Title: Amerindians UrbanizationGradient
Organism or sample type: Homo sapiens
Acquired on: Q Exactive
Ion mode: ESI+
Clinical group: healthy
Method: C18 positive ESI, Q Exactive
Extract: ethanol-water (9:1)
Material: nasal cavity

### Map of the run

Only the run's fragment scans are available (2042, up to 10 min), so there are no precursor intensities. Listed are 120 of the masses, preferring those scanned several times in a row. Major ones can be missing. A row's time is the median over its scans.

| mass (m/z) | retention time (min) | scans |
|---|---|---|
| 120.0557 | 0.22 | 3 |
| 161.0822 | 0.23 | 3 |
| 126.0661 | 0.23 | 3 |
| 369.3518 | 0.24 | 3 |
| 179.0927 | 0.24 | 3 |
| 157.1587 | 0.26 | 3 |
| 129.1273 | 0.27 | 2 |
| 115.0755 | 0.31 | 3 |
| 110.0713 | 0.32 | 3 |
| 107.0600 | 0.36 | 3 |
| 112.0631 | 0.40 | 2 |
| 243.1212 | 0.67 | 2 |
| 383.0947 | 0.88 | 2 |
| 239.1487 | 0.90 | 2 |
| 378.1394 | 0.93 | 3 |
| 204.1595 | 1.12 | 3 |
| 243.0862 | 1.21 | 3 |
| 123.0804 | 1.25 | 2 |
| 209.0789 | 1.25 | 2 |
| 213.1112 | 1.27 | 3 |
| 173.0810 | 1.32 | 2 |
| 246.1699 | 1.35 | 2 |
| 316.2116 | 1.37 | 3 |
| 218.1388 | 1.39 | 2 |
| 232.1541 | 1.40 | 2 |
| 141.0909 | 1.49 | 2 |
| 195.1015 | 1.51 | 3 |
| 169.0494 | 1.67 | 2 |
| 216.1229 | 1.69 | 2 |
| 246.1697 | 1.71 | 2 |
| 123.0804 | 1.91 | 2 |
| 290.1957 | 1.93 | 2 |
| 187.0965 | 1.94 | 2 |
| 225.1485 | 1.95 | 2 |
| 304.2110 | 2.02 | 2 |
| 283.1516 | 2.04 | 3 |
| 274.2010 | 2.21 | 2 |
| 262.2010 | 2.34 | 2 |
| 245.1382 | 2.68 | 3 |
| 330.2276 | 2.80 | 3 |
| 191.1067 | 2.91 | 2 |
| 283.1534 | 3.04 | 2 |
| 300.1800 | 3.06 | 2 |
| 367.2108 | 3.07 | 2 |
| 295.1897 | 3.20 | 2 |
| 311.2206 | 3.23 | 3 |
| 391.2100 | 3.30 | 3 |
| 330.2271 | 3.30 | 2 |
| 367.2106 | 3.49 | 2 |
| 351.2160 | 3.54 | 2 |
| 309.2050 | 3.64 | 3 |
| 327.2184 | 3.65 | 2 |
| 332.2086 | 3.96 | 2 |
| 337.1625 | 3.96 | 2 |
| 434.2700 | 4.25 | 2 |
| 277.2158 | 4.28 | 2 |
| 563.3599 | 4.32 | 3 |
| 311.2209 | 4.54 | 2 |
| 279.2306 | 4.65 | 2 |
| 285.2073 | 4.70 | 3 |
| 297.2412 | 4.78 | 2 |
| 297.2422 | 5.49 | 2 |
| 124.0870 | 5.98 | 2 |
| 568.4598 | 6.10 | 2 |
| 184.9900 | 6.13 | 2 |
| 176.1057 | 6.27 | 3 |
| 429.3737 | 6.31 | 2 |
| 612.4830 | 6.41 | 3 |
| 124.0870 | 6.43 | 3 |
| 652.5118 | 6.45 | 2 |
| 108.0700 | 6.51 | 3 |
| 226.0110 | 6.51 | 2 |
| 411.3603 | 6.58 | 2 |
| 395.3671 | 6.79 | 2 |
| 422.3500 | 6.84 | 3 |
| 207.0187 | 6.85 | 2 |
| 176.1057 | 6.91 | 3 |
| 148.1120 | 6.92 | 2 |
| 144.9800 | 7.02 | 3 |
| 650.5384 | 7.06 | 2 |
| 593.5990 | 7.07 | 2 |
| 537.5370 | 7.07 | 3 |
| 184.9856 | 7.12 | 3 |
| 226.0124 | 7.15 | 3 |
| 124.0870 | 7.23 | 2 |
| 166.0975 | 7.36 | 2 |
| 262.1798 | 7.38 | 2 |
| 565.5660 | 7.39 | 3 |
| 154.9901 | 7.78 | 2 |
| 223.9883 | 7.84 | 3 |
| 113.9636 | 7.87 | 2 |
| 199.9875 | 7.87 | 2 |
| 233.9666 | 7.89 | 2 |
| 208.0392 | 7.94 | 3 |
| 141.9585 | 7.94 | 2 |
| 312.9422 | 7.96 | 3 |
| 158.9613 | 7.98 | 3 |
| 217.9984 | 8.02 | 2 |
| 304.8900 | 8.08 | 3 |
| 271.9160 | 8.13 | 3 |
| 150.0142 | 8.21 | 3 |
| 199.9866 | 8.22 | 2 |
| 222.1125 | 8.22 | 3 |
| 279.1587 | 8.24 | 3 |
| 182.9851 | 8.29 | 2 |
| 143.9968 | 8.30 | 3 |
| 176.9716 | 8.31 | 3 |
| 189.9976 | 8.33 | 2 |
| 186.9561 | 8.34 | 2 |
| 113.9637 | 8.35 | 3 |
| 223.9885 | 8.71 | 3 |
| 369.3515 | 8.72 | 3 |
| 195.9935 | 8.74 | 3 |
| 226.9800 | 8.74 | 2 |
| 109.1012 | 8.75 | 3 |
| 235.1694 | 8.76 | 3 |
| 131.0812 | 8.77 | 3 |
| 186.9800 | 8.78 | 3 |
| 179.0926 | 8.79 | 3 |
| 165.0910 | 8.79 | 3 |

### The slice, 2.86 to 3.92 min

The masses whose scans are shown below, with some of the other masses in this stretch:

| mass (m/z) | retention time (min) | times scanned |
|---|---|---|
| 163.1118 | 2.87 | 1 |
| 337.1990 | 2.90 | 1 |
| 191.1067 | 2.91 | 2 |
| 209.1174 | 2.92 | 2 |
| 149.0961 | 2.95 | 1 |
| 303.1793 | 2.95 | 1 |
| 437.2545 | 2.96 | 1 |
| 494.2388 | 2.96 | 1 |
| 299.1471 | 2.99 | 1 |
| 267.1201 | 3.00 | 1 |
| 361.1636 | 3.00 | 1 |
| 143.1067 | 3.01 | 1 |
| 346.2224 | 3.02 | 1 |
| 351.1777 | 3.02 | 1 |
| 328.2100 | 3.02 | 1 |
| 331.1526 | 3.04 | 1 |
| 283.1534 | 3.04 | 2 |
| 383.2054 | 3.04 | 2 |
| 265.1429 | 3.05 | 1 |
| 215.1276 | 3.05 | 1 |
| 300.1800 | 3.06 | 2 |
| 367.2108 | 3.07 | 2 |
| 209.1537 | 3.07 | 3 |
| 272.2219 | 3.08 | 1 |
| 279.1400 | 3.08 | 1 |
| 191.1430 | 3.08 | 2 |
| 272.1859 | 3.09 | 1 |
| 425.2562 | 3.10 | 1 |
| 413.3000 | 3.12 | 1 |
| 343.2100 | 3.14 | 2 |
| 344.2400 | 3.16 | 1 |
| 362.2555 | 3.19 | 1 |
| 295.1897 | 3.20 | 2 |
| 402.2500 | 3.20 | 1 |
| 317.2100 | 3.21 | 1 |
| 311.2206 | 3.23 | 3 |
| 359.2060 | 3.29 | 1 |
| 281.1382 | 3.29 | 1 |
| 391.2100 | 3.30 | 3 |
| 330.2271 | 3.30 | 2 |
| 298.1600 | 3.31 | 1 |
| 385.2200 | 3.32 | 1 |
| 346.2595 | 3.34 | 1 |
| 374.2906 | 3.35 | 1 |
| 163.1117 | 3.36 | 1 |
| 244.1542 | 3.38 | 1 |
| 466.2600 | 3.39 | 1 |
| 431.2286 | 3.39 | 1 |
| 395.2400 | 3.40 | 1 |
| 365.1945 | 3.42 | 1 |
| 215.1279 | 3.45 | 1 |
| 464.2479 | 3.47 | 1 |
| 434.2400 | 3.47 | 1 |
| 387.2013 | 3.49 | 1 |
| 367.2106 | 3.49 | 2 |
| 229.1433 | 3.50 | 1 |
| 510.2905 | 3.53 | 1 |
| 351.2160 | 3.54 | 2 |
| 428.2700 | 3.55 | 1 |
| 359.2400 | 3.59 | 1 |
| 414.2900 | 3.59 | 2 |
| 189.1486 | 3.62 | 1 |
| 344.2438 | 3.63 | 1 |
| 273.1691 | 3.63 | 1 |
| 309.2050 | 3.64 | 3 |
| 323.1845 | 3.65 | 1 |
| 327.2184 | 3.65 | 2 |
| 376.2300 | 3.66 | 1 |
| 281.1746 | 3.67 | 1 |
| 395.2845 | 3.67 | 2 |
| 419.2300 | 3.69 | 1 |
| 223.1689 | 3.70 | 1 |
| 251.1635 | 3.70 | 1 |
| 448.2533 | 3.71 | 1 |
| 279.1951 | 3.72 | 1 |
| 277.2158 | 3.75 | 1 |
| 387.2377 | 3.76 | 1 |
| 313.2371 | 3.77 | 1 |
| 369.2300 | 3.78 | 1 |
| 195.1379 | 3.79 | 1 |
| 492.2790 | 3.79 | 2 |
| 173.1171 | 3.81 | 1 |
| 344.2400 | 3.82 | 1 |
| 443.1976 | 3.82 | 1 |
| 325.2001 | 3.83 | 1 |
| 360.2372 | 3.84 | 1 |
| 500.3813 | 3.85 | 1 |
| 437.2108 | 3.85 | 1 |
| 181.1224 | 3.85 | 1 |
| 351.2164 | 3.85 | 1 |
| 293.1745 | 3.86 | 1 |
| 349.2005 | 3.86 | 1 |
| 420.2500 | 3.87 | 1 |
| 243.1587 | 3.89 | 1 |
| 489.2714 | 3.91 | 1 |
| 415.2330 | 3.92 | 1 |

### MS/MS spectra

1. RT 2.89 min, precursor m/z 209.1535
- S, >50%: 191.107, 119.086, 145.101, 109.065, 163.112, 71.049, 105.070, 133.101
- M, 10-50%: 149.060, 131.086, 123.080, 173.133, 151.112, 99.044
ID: Ion C13H21O2+, likely [M+H]+ of C13H20O2; structure open. (p = 0.75).
Peak assignments:
  71.049 C4H7O+
  99.044 C5H7O2+
  105.070 C8H9+
  109.065 C7H9O+
  119.086 C9H11+ (C4H10O2 lost)
  131.086 C10H11+
  145.101 C11H13+
  151.112 C10H15O+ (C3H6O lost)
  163.112 C11H15O+ (C2H6O lost)
  173.133 C13H17+ (2 H2O lost)
Candidates for C13H20O2 [M+H]+, with the chance of each:
  CC(=O)C=CC12OC1(C)CCCC2(C)C 8%
  CC(=O)C=CC1C(C)=CC(O)CC1(C)C 5%
  CC(=O)C=CC1C(C)=CCC(O)C1(C)C 5%
  something else 82%

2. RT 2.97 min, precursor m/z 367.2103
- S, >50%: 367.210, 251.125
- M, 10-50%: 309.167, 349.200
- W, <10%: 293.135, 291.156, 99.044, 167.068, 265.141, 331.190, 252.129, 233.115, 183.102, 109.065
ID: Best ion formula, uncertain: C18H32NaO6+. Another ion of the same compound would help confirm this. (p = 0.69).
Peak assignments:
  99.044 C5H7O2+
  109.065 C7H9O+
  167.068 C7H12NaO3+
  183.102 C10H15O3+
  233.115 C12H18NaO3+
  251.125 C12H20NaO4+
  265.141 C13H22NaO4+
  291.156 C15H24NaO4+ (C3H8O2 lost)
  293.135 C14H22NaO5+ (C4H10O lost)
  309.167 C15H26NaO5+ (C3H6O lost)
  349.200 C18H30NaO5+ (H2O lost)
  367.210 C18H32NaO6+ (precursor)

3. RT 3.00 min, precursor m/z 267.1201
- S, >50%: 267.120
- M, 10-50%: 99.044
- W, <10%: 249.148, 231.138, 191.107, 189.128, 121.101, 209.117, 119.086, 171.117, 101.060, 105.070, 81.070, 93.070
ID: Ion C12H20NaO5+, likely [M+Na]+ of C12H20O5; structure open. (p = 0.86).
Peak assignments:
  81.070 C6H9+
  93.070 C7H9+
  99.044 C5H7O2+
  101.060 C5H9O2+
  105.070 C8H9+
  119.086 C9H11+
  191.107 C12H15O2+
  209.117 C12H17O3+
  267.120 C12H20NaO5+ (precursor)

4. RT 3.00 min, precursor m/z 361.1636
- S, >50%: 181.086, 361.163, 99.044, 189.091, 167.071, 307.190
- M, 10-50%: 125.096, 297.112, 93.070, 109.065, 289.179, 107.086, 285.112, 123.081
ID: Best ion formula, uncertain: C20H25O6+. A better scan would help confirm this. (p = 0.89).
Peak assignments:
  93.070 C7H9+
  99.044 C5H7O2+
  107.086 C8H11+
  109.065 C7H9O+
  167.071 C9H11O3+
  181.086 C10H13O3+
  189.091 C12H13O2+
  285.112 C17H17O4+ (C3H8O2 lost)
  289.179 C18H25O3+ (C2O3 lost)
  297.112 C18H17O4+
  361.163 C20H25O6+ (precursor)

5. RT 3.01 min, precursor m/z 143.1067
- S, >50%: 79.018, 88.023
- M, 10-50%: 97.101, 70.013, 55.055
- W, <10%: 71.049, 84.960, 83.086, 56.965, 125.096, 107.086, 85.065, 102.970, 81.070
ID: Ion C8H15O2+, likely [M+H]+ of C8H14O2; structure open. Some main peaks are unassigned, so the spectrum may be mixed.

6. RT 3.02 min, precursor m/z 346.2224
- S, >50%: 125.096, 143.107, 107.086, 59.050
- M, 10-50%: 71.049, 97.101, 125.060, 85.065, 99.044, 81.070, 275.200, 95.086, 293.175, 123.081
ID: Ion C17H32NO6+, likely [M+NH4]+ of C17H28O6; structure open. (p = 0.85).
Peak assignments:
  59.050 C3H7O+
  71.049 C4H7O+
  81.070 C6H9+
  85.065 C5H9O+
  95.086 C7H11+
  97.101 C7H13+
  99.044 C5H7O2+
  107.086 C8H11+
  125.060 C7H9O2+
  143.107 C8H15O2+
  293.175 C17H25O4+ (2 H2O + NH3 lost)

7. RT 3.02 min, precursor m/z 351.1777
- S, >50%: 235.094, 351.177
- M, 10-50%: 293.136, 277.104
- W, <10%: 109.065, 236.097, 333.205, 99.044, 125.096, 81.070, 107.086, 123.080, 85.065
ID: Elutes with scan 6, and together they fit one molecule, C17H28O6, as [M+NH4]+ there and [M+Na]+ here. That would make the ion C17H28NaO6+.
Peak assignments:
  109.065 C7H9O+
  235.094 C11H16NaO4+
  277.104 C13H18NaO5+ (C4H10O lost)
  293.136 C14H22NaO5+ (C3H6O lost)
  351.177 C17H28NaO6+ (precursor)

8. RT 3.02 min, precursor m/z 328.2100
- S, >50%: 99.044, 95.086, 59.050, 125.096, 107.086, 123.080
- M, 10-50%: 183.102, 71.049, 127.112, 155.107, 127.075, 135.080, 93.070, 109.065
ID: Best ion formula, uncertain: C17H30NO5+. A better scan would help confirm this. (p = 0.57).
Peak assignments:
  59.050 C3H7O+
  71.049 C4H7O+
  93.070 C7H9+
  95.086 C7H11+
  99.044 C5H7O2+
  107.086 C8H11+
  109.065 C7H9O+
  127.075 C7H11O2+
  127.112 C8H15O+
  155.107 C9H15O2+
  183.102 C10H15O3+

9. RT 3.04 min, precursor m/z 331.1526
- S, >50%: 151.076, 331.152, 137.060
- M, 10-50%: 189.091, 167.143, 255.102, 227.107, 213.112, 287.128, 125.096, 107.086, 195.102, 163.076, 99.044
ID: Fragments with one fitting formula: 107.086 C8H11+. Formula candidates: C19H23O5+ 0.36.

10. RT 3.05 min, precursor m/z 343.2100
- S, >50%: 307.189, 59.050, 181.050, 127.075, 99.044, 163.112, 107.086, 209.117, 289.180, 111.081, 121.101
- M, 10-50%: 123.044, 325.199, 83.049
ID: Ion C18H31O6+, likely [M+H]+ of C18H30O6; structure open. (p = 0.78).
Peak assignments:
  59.050 C3H7O+
  83.049 C5H7O+
  99.044 C5H7O2+
  107.086 C8H11+
  111.081 C7H11O+
  123.044 C7H7O2+
  127.075 C7H11O2+
  163.112 C11H15O+
  181.050 C9H9O4+
  209.117 C12H17O3+
  289.180 C18H25O3+ (3 H2O lost)
  307.189 C18H27O4+ (2 H2O lost)
  325.199 C18H29O5+ (H2O lost)

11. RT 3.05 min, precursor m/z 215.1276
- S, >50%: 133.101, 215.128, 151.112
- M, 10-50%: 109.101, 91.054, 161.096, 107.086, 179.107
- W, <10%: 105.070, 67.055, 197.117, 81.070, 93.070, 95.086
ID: A weak lead: FA 11:2;O2, C11H18O4, [M+H]+. (p = 0.64).
Peak assignments:
  67.055 C5H7+
  81.070 C6H9+
  91.054 C7H7+
  93.070 C7H9+
  95.086 C7H11+
  105.070 C8H9+
  107.086 C8H11+
  109.101 C8H13+
  151.112 C10H15O+ (CH2O2 + H2O lost)
  161.096 C11H13O+ (3 H2O lost)
  179.107 C11H15O2+ (2 H2O lost)
  197.117 C11H17O3+ (H2O lost)
  215.128 C11H19O4+ (precursor)

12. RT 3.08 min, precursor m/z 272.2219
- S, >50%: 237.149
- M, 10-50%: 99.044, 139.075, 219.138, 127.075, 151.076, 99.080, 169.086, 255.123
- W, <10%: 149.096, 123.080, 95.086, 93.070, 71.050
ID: Ion C15H30NO3+, likely [M+NH4]+ of C15H26O3; structure open. Some main peaks are unassigned, so the spectrum may be mixed.

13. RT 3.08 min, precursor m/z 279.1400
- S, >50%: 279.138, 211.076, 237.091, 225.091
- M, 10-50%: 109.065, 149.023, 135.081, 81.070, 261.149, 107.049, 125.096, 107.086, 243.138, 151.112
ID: Fragments with one fitting formula: 107.086 C8H11+, 81.070 C6H9+.

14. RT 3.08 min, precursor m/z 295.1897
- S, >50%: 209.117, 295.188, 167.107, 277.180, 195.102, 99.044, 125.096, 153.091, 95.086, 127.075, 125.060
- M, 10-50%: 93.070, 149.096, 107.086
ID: Ion C17H27O4+, likely [M+H]+ of C17H26O4; structure open. (p = 0.80).
Peak assignments:
  93.070 C7H9+
  95.086 C7H11+
  99.044 C5H7O2+
  107.086 C8H11+
  125.060 C7H9O2+
  127.075 C7H11O2+
  149.096 C10H13O+
  153.091 C9H13O2+
  167.107 C10H15O2+
  195.102 C11H15O3+
  209.117 C12H17O3+ (C5H10O lost)
  277.180 C17H25O3+ (H2O lost)
  295.188 C17H27O4+ (precursor)

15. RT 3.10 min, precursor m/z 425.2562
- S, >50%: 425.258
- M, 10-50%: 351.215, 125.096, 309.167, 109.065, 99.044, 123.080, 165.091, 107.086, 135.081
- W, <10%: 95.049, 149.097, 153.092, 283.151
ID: Fragments with one fitting formula: 149.097 C10H13O+, 107.086 C8H11+.

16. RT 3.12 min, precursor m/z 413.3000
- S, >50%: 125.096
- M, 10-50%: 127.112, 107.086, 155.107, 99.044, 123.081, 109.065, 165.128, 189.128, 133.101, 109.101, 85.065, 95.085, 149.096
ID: Fragments with one fitting formula: 109.101 C8H13+, 107.086 C8H11+, 95.085 C7H11+. Formula candidates: C22H41N2O5+ 0.41; C25H42NaO3+ 0.16.

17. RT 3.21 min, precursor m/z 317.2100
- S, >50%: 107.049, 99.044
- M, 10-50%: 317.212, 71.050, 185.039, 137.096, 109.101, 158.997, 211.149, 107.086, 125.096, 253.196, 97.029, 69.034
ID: Best ion formula, uncertain: C20H29O3+. A better scan would help confirm this. (p = 0.88).
Peak assignments:
  69.034 C4H5O+
  71.050 C4H7O+
  97.029 C5H5O2+
  99.044 C5H7O2+
  107.049 C7H7O+
  107.086 C8H11+
  109.101 C8H13+
  137.096 C9H13O+
  211.149 C16H19+
  253.196 C19H25+ (CH2O2 + H2O lost)
  317.212 C20H29O3+ (precursor)

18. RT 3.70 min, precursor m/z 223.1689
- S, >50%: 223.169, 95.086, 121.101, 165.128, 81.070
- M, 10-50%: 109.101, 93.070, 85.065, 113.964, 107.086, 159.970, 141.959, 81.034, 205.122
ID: Ion C14H23O2+, likely [M+H]+ of C14H22O2; structure open. (p = 0.97).
Peak assignments:
  81.034 C5H5O+
  81.070 C6H9+
  85.065 C5H9O+
  93.070 C7H9+
  95.086 C7H11+
  107.086 C8H11+
  109.101 C8H13+
  165.128 C11H17O+ (C3H6O lost)
  223.169 C14H23O2+ (precursor)

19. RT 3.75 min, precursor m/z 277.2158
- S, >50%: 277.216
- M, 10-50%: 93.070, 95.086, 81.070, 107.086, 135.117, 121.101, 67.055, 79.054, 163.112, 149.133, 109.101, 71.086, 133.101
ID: Ion formula C18H29O2+; adduct and structure open. (p = 1.00).
Peak assignments:
  67.055 C5H7+
  71.086 C5H11+
  79.054 C6H7+
  81.070 C6H9+
  93.070 C7H9+
  95.086 C7H11+
  107.086 C8H11+
  109.101 C8H13+
  135.117 C10H15+
  149.133 C11H17+
  163.112 C11H15O+
  277.216 C18H29O2+ (precursor)

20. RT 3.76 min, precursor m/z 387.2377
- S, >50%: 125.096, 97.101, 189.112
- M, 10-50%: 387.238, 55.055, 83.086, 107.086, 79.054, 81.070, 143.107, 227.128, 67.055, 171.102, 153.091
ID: Ion formula C20H35O7+; adduct and structure open. (p = 1.00).
Peak assignments:
  55.055 C4H7+
  67.055 C5H7+
  79.054 C6H7+
  81.070 C6H9+
  83.086 C6H11+
  97.101 C7H13+
  107.086 C8H11+
  143.107 C8H15O2+
  153.091 C9H13O2+
  171.102 C9H15O3+
  189.112 C9H17O4+
  227.128 C12H19O4+
  387.238 C20H35O7+ (precursor)

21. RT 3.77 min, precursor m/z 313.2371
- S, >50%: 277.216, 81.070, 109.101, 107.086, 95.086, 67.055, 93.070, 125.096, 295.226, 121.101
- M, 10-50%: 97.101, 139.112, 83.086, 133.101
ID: Ion formula C18H33O4+; adduct and structure open. (p = 1.00).
Peak assignments:
  67.055 C5H7+
  81.070 C6H9+
  83.086 C6H11+
  93.070 C7H9+
  95.086 C7H11+
  97.101 C7H13+
  107.086 C8H11+
  109.101 C8H13+
  139.112 C9H15O+
  277.216 C18H29O2+ (2 H2O lost)
  295.226 C18H31O3+ (H2O lost)

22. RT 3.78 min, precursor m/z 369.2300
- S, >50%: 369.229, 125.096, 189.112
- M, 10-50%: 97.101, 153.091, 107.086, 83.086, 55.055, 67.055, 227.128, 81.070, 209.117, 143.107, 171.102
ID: Ion formula C20H33O6+; adduct and structure open. (p = 0.98).
Peak assignments:
  55.055 C4H7+
  67.055 C5H7+
  81.070 C6H9+
  83.086 C6H11+
  97.101 C7H13+
  107.086 C8H11+
  143.107 C8H15O2+
  153.091 C9H13O2+
  171.102 C9H15O3+
  189.112 C9H17O4+
  209.117 C12H17O3+
  227.128 C12H19O4+
  369.229 C20H33O6+ (precursor)

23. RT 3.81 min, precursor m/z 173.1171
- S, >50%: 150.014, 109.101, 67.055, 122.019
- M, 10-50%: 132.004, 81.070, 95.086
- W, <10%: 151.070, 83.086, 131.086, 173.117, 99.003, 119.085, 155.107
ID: Ion C9H17O3+, likely [M+H]+ of C9H16O3; structure open. (p = 0.94).
Peak assignments:
  67.055 C5H7+
  81.070 C6H9+ (C3H8O3 lost)
  83.086 C6H11+ (C3H6O3 lost)
  95.086 C7H11+ (C2H6O3 lost)
  109.101 C8H13+ (CH2O2 + H2O lost)
  119.085 C9H11+ (3 H2O lost)
  155.107 C9H15O2+ (H2O lost)
  173.117 C9H17O3+ (precursor)
Candidates for C9H16O3 [M+H]+, with the chance of each:
  FA 9:1+1O, O=CCCCCCCCC(=O)O 11%
  something else 89%

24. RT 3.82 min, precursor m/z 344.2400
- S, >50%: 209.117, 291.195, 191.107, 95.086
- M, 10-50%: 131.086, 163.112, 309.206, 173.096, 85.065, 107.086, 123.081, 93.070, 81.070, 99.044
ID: Ion formula C16H35NNaO5+; adduct and structure open. Another ion of the same compound would help confirm this. (p = 0.92).
Peak assignments:
  81.070 C6H9+
  85.065 C5H9O+
  93.070 C7H9+
  95.086 C7H11+
  99.044 C5H7O2+
  107.086 C8H11+
  131.086 C10H11+
  163.112 C11H15O+

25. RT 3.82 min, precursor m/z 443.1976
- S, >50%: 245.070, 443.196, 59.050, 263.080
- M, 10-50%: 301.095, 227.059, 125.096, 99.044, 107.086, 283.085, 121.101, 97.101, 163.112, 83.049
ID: Fragments with one fitting formula: 107.086 C8H11+, 97.101 C7H13+, 59.050 C3H7O+.

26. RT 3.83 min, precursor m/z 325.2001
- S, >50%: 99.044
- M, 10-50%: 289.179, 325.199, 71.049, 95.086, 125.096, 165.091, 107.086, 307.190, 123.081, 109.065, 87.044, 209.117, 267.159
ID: Ion formula C18H29O5+; adduct and structure open. (p = 1.00).
Peak assignments:
  71.049 C4H7O+
  87.044 C4H7O2+
  95.086 C7H11+
  99.044 C5H7O2+
  107.086 C8H11+
  109.065 C7H9O+
  165.091 C10H13O2+
  209.117 C12H17O3+
  267.159 C15H23O4+ (C3H6O lost)
  289.179 C18H25O3+ (2 H2O lost)
  307.190 C18H27O4+ (H2O lost)
  325.199 C18H29O5+ (precursor)

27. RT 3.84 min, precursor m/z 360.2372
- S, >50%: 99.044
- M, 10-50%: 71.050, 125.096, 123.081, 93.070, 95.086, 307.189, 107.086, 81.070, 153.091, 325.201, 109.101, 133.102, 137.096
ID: Ion C18H34NO6+, likely [M+NH4]+ of C18H30O6; structure open. (p = 0.99).
Peak assignments:
  71.050 C4H7O+
  81.070 C6H9+
  93.070 C7H9+
  95.086 C7H11+
  99.044 C5H7O2+
  107.086 C8H11+
  109.101 C8H13+
  137.096 C9H13O+
  153.091 C9H13O2+
  307.189 C18H27O4+ (2 H2O + NH3 lost)
  325.201 C18H29O5+ (H2O + NH3 lost)

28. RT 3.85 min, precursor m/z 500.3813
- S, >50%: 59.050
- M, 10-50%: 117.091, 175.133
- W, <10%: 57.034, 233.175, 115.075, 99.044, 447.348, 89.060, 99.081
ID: [M+NH4]+ of C24H50O9, probably PPG (8), CC(O)COC(C)COC(C)COC(C)COC(C)COC(C)COC(C)COC(C)CO. (p = 0.71).
Peak assignments:
  57.034 C3H5O+
  59.050 C3H7O+
  117.091 C6H13O2+
  175.133 C9H19O3+
  233.175 C12H25O4+
Candidates for C24H50O9 [M+NH4]+, with the chance of each:
  PPG (8), CC(O)COC(C)COC(C)COC(C)COC(C)COC(C)COC(C)COC(C)CO 71%
  CC(O)COC(C)COC(C)COC(C)COCC(C)OCC(C)OCC(C)OCC(C)O 6%
  something else 23%

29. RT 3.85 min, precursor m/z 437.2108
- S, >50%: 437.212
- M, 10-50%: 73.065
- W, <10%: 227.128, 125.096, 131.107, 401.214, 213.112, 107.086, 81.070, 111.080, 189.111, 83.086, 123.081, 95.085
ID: Fragments with one fitting formula: 107.086 C8H11+, 95.085 C7H11+, 83.086 C6H11+, 81.070 C6H9+, 73.065 C4H9O+. Formula candidates: C22H33N2O5S+ 0.17.

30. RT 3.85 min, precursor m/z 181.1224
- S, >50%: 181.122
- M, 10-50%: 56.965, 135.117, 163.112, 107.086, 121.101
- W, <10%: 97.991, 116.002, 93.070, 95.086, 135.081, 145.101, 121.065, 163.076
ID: Tentatively Dihydroactinidiolide, CC1(C)CCCC2(C)OC(=O)C=C12 (C11H16O2, [M+H]+). (p = 0.53).
Peak assignments:
  93.070 C7H9+ (C4H8O2 lost)
  95.086 C7H11+ (C4H6O2 lost)
  107.086 C8H11+ (C3H6O2 lost)
  121.065 C8H9O+ (C3H8O lost)
  135.117 C10H15+ (CH2O2 lost)
  145.101 C11H13+ (2 H2O lost)
  163.112 C11H15O+ (H2O lost)
  181.122 C11H17O2+ (precursor)
Candidates for C11H16O2 [M+H]+, with the chance of each:
  Dihydroactinidiolide, CC1(C)CCCC2(C)OC(=O)C=C12 53%
  6,6,8-trimethyl-2-oxabicyclo[3.3.1]non-7-en-3-one, CC1=CC(C)(C)C2CC(=O)OC1C2 3%
  5-(but-3-en-1-yl)-3-propylfuran-2(5H)-one, C=CCCC1C=C(CCC)C(=O)O1 3%
  something else 41%

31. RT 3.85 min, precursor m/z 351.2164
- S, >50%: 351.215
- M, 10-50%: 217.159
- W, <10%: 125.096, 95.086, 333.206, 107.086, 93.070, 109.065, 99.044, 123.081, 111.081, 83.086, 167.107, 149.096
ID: Ion C20H31O5+, likely [M+H]+ of C20H30O5; structure open. (p = 0.84).
Peak assignments:
  83.086 C6H11+
  93.070 C7H9+
  95.086 C7H11+
  99.044 C5H7O2+
  107.086 C8H11+
  109.065 C7H9O+
  111.081 C7H11O+
  149.096 C10H13O+
  167.107 C10H15O2+
  217.159 C15H21O+
  333.206 C20H29O4+ (H2O lost)
  351.215 C20H31O5+ (precursor)
Candidates for C20H30O5 [M+H]+, with the chance of each:
  Chalcolactone, CC1CC(C)C(O)C(C)C(=O)CC(=O)OC(C)C(C)C=CC=CC1=O 16%
  something else 84%

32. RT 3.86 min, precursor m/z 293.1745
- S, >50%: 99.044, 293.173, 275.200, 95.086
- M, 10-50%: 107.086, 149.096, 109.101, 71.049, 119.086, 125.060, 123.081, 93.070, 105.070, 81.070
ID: Ion formula C17H25O4+; adduct and structure open. A better scan would help confirm this. (p = 0.95).
Peak assignments:
  71.049 C4H7O+
  81.070 C6H9+
  93.070 C7H9+
  95.086 C7H11+
  99.044 C5H7O2+
  105.070 C8H9+
  107.086 C8H11+
  109.101 C8H13+
  119.086 C9H11+
  125.060 C7H9O2+
  149.096 C10H13O+
  293.173 C17H25O4+ (precursor)

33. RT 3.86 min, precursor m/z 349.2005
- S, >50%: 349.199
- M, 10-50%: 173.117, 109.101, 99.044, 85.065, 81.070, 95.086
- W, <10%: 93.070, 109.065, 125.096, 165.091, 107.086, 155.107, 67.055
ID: Ion formula C20H29O5+; adduct and structure open. A better scan would help confirm this. (p = 0.97).
Peak assignments:
  67.055 C5H7+
  81.070 C6H9+
  85.065 C5H9O+
  93.070 C7H9+
  95.086 C7H11+
  99.044 C5H7O2+
  107.086 C8H11+
  109.065 C7H9O+
  109.101 C8H13+
  155.107 C9H15O2+
  165.091 C10H13O2+
  173.117 C9H17O3+
  349.199 C20H29O5+ (precursor)

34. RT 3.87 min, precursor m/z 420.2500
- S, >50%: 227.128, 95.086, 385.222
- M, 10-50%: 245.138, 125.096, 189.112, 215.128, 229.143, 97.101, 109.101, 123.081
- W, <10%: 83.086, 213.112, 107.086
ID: Fragments with one fitting formula: 109.101 C8H13+, 107.086 C8H11+, 97.101 C7H13+, 95.086 C7H11+, 83.086 C6H11+.

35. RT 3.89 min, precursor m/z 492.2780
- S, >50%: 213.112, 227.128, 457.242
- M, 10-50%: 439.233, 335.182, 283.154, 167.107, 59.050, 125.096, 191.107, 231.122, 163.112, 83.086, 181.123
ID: Best ion formula, uncertain: C23H42NO10+.
Peak assignments:
  59.050 C3H7O+
  83.086 C6H11+
  163.112 C11H15O+
  167.107 C10H15O2+
  181.123 C11H17O2+
  191.107 C12H15O2+
  213.112 C11H17O4+
  227.128 C12H19O4+
  231.122 C11H19O5+
  283.154 C15H23O5+
  439.233 C23H35O8+ (2 H2O + NH3 lost)
  457.242 C23H37O9+ (H2O + NH3 lost)

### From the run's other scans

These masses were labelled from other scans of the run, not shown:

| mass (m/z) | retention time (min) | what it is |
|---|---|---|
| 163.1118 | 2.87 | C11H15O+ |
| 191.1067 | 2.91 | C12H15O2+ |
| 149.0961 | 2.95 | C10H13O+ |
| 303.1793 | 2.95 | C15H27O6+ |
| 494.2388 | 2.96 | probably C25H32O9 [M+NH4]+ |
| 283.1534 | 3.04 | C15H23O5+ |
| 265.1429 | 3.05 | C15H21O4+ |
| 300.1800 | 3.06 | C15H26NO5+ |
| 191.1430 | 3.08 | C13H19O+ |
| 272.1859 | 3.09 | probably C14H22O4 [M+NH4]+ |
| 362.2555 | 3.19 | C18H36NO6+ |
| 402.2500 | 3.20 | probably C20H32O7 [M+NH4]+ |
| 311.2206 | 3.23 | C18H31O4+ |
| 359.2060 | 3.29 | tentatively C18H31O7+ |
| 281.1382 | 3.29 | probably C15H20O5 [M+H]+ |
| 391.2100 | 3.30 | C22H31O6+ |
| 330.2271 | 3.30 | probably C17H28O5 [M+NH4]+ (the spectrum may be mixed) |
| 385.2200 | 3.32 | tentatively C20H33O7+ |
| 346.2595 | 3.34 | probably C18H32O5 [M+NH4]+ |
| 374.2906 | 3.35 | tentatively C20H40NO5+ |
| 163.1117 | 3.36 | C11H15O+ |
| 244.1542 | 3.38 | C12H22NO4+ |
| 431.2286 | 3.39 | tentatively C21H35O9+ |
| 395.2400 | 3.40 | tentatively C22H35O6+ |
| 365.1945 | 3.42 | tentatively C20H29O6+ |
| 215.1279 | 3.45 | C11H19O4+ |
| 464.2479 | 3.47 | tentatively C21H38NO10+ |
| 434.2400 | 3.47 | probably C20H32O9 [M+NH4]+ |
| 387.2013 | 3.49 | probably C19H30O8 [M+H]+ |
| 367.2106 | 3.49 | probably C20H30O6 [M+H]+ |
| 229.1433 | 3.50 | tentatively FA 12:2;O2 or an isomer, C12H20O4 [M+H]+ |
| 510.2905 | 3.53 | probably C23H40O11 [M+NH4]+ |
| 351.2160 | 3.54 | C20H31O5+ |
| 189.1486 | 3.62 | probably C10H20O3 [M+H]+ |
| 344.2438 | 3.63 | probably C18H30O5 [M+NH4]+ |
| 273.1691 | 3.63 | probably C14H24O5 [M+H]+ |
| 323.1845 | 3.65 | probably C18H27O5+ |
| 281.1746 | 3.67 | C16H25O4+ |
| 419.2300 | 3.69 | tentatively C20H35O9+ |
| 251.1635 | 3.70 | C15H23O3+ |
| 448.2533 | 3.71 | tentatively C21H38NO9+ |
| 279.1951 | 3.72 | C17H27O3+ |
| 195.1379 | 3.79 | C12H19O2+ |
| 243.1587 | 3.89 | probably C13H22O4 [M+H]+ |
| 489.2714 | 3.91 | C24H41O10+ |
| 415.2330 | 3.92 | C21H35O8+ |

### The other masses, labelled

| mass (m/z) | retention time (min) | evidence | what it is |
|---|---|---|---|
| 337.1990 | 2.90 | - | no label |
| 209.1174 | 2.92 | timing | probably [M+H-2H2O]+ of the molecule that gives 267.1201 (C12H20O5) |
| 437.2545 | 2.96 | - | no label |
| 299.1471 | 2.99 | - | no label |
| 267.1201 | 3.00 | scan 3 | probably C12H20O5 [M+Na]+ |
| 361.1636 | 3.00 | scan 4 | tentatively C20H25O6+ |
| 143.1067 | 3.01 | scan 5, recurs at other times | probably C8H14O2 [M+H]+ (the spectrum may be mixed) (perhaps background, or a peak's tail) |
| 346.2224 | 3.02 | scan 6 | probably C17H28O6 [M+NH4]+ |
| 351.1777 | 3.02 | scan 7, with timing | probably [M+Na]+ of the molecule that gives 346.2224 (C17H28O6) |
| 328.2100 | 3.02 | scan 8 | tentatively C17H30NO5+ |
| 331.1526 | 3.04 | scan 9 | no label |
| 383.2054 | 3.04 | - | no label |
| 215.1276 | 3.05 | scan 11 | tentatively FA 11:2;O2, C11H18O4 [M+H]+ |
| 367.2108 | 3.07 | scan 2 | tentatively C18H32NaO6+ |
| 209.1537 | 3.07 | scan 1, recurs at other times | probably C13H20O2 [M+H]+ (perhaps background, or a peak's tail) |
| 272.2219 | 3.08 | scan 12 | probably C15H26O3 [M+NH4]+ (the spectrum may be mixed) |
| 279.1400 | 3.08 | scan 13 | no label |
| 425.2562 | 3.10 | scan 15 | no label |
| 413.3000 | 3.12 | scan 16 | no label |
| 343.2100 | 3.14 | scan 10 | probably C18H30O6 [M+H]+ |
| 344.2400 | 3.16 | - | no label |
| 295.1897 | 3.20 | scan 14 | probably C17H26O4 [M+H]+ |
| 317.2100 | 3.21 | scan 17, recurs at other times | tentatively C20H29O3+ (perhaps background, or a peak's tail) |
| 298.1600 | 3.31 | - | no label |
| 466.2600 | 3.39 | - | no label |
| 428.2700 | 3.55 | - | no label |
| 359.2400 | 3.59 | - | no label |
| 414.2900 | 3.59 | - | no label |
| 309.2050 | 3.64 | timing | probably [M+H-H2O]+ of the molecule that gives 344.2438 (C18H30O5) |
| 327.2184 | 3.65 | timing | probably [M+H]+ of the molecule that gives 344.2438 (C18H30O5) |
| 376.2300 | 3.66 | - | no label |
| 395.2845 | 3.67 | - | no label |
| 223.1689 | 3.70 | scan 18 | probably C14H22O2 [M+H]+ |
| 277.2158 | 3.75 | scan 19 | C18H29O2+ |
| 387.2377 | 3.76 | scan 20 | C20H35O7+ |
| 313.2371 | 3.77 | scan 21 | C18H33O4+ |
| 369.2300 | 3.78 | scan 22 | C20H33O6+ |
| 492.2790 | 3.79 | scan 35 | tentatively C23H42NO10+ |
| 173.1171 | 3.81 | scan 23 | probably C9H16O3 [M+H]+ |
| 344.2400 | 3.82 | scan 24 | probably C16H35NNaO5+ |
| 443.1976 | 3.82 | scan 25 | no label |
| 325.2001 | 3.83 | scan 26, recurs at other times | C18H29O5+ (perhaps background, or a peak's tail) |
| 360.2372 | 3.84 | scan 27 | probably C18H30O6 [M+NH4]+ |
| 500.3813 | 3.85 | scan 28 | likely PPG (8), C24H50O9 [M+NH4]+, usually a lab contaminant |
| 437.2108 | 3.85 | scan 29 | no label |
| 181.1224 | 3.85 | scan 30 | tentatively Dihydroactinidiolide, C11H16O2 [M+H]+ |
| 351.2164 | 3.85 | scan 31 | probably C20H30O5 [M+H]+ |
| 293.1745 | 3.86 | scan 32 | probably C17H25O4+ |
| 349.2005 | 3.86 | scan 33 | probably C20H29O5+ |
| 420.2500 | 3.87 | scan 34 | no label |

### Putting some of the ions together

- At 3.00 min, 2 masses probably come from one molecule, C12H20O5: 267.1201 [M+Na]+ and 209.1174 [M+H-2H2O]+.
- At 3.02 min, 2 masses probably come from one molecule, C17H28O6: 346.2224 [M+NH4]+ and 351.1777 [M+Na]+.
- At 3.63 min, 3 masses probably come from one molecule, C18H30O5: 344.2438 [M+NH4]+, 327.2184 [M+H]+ and 309.2050 [M+H-H2O]+.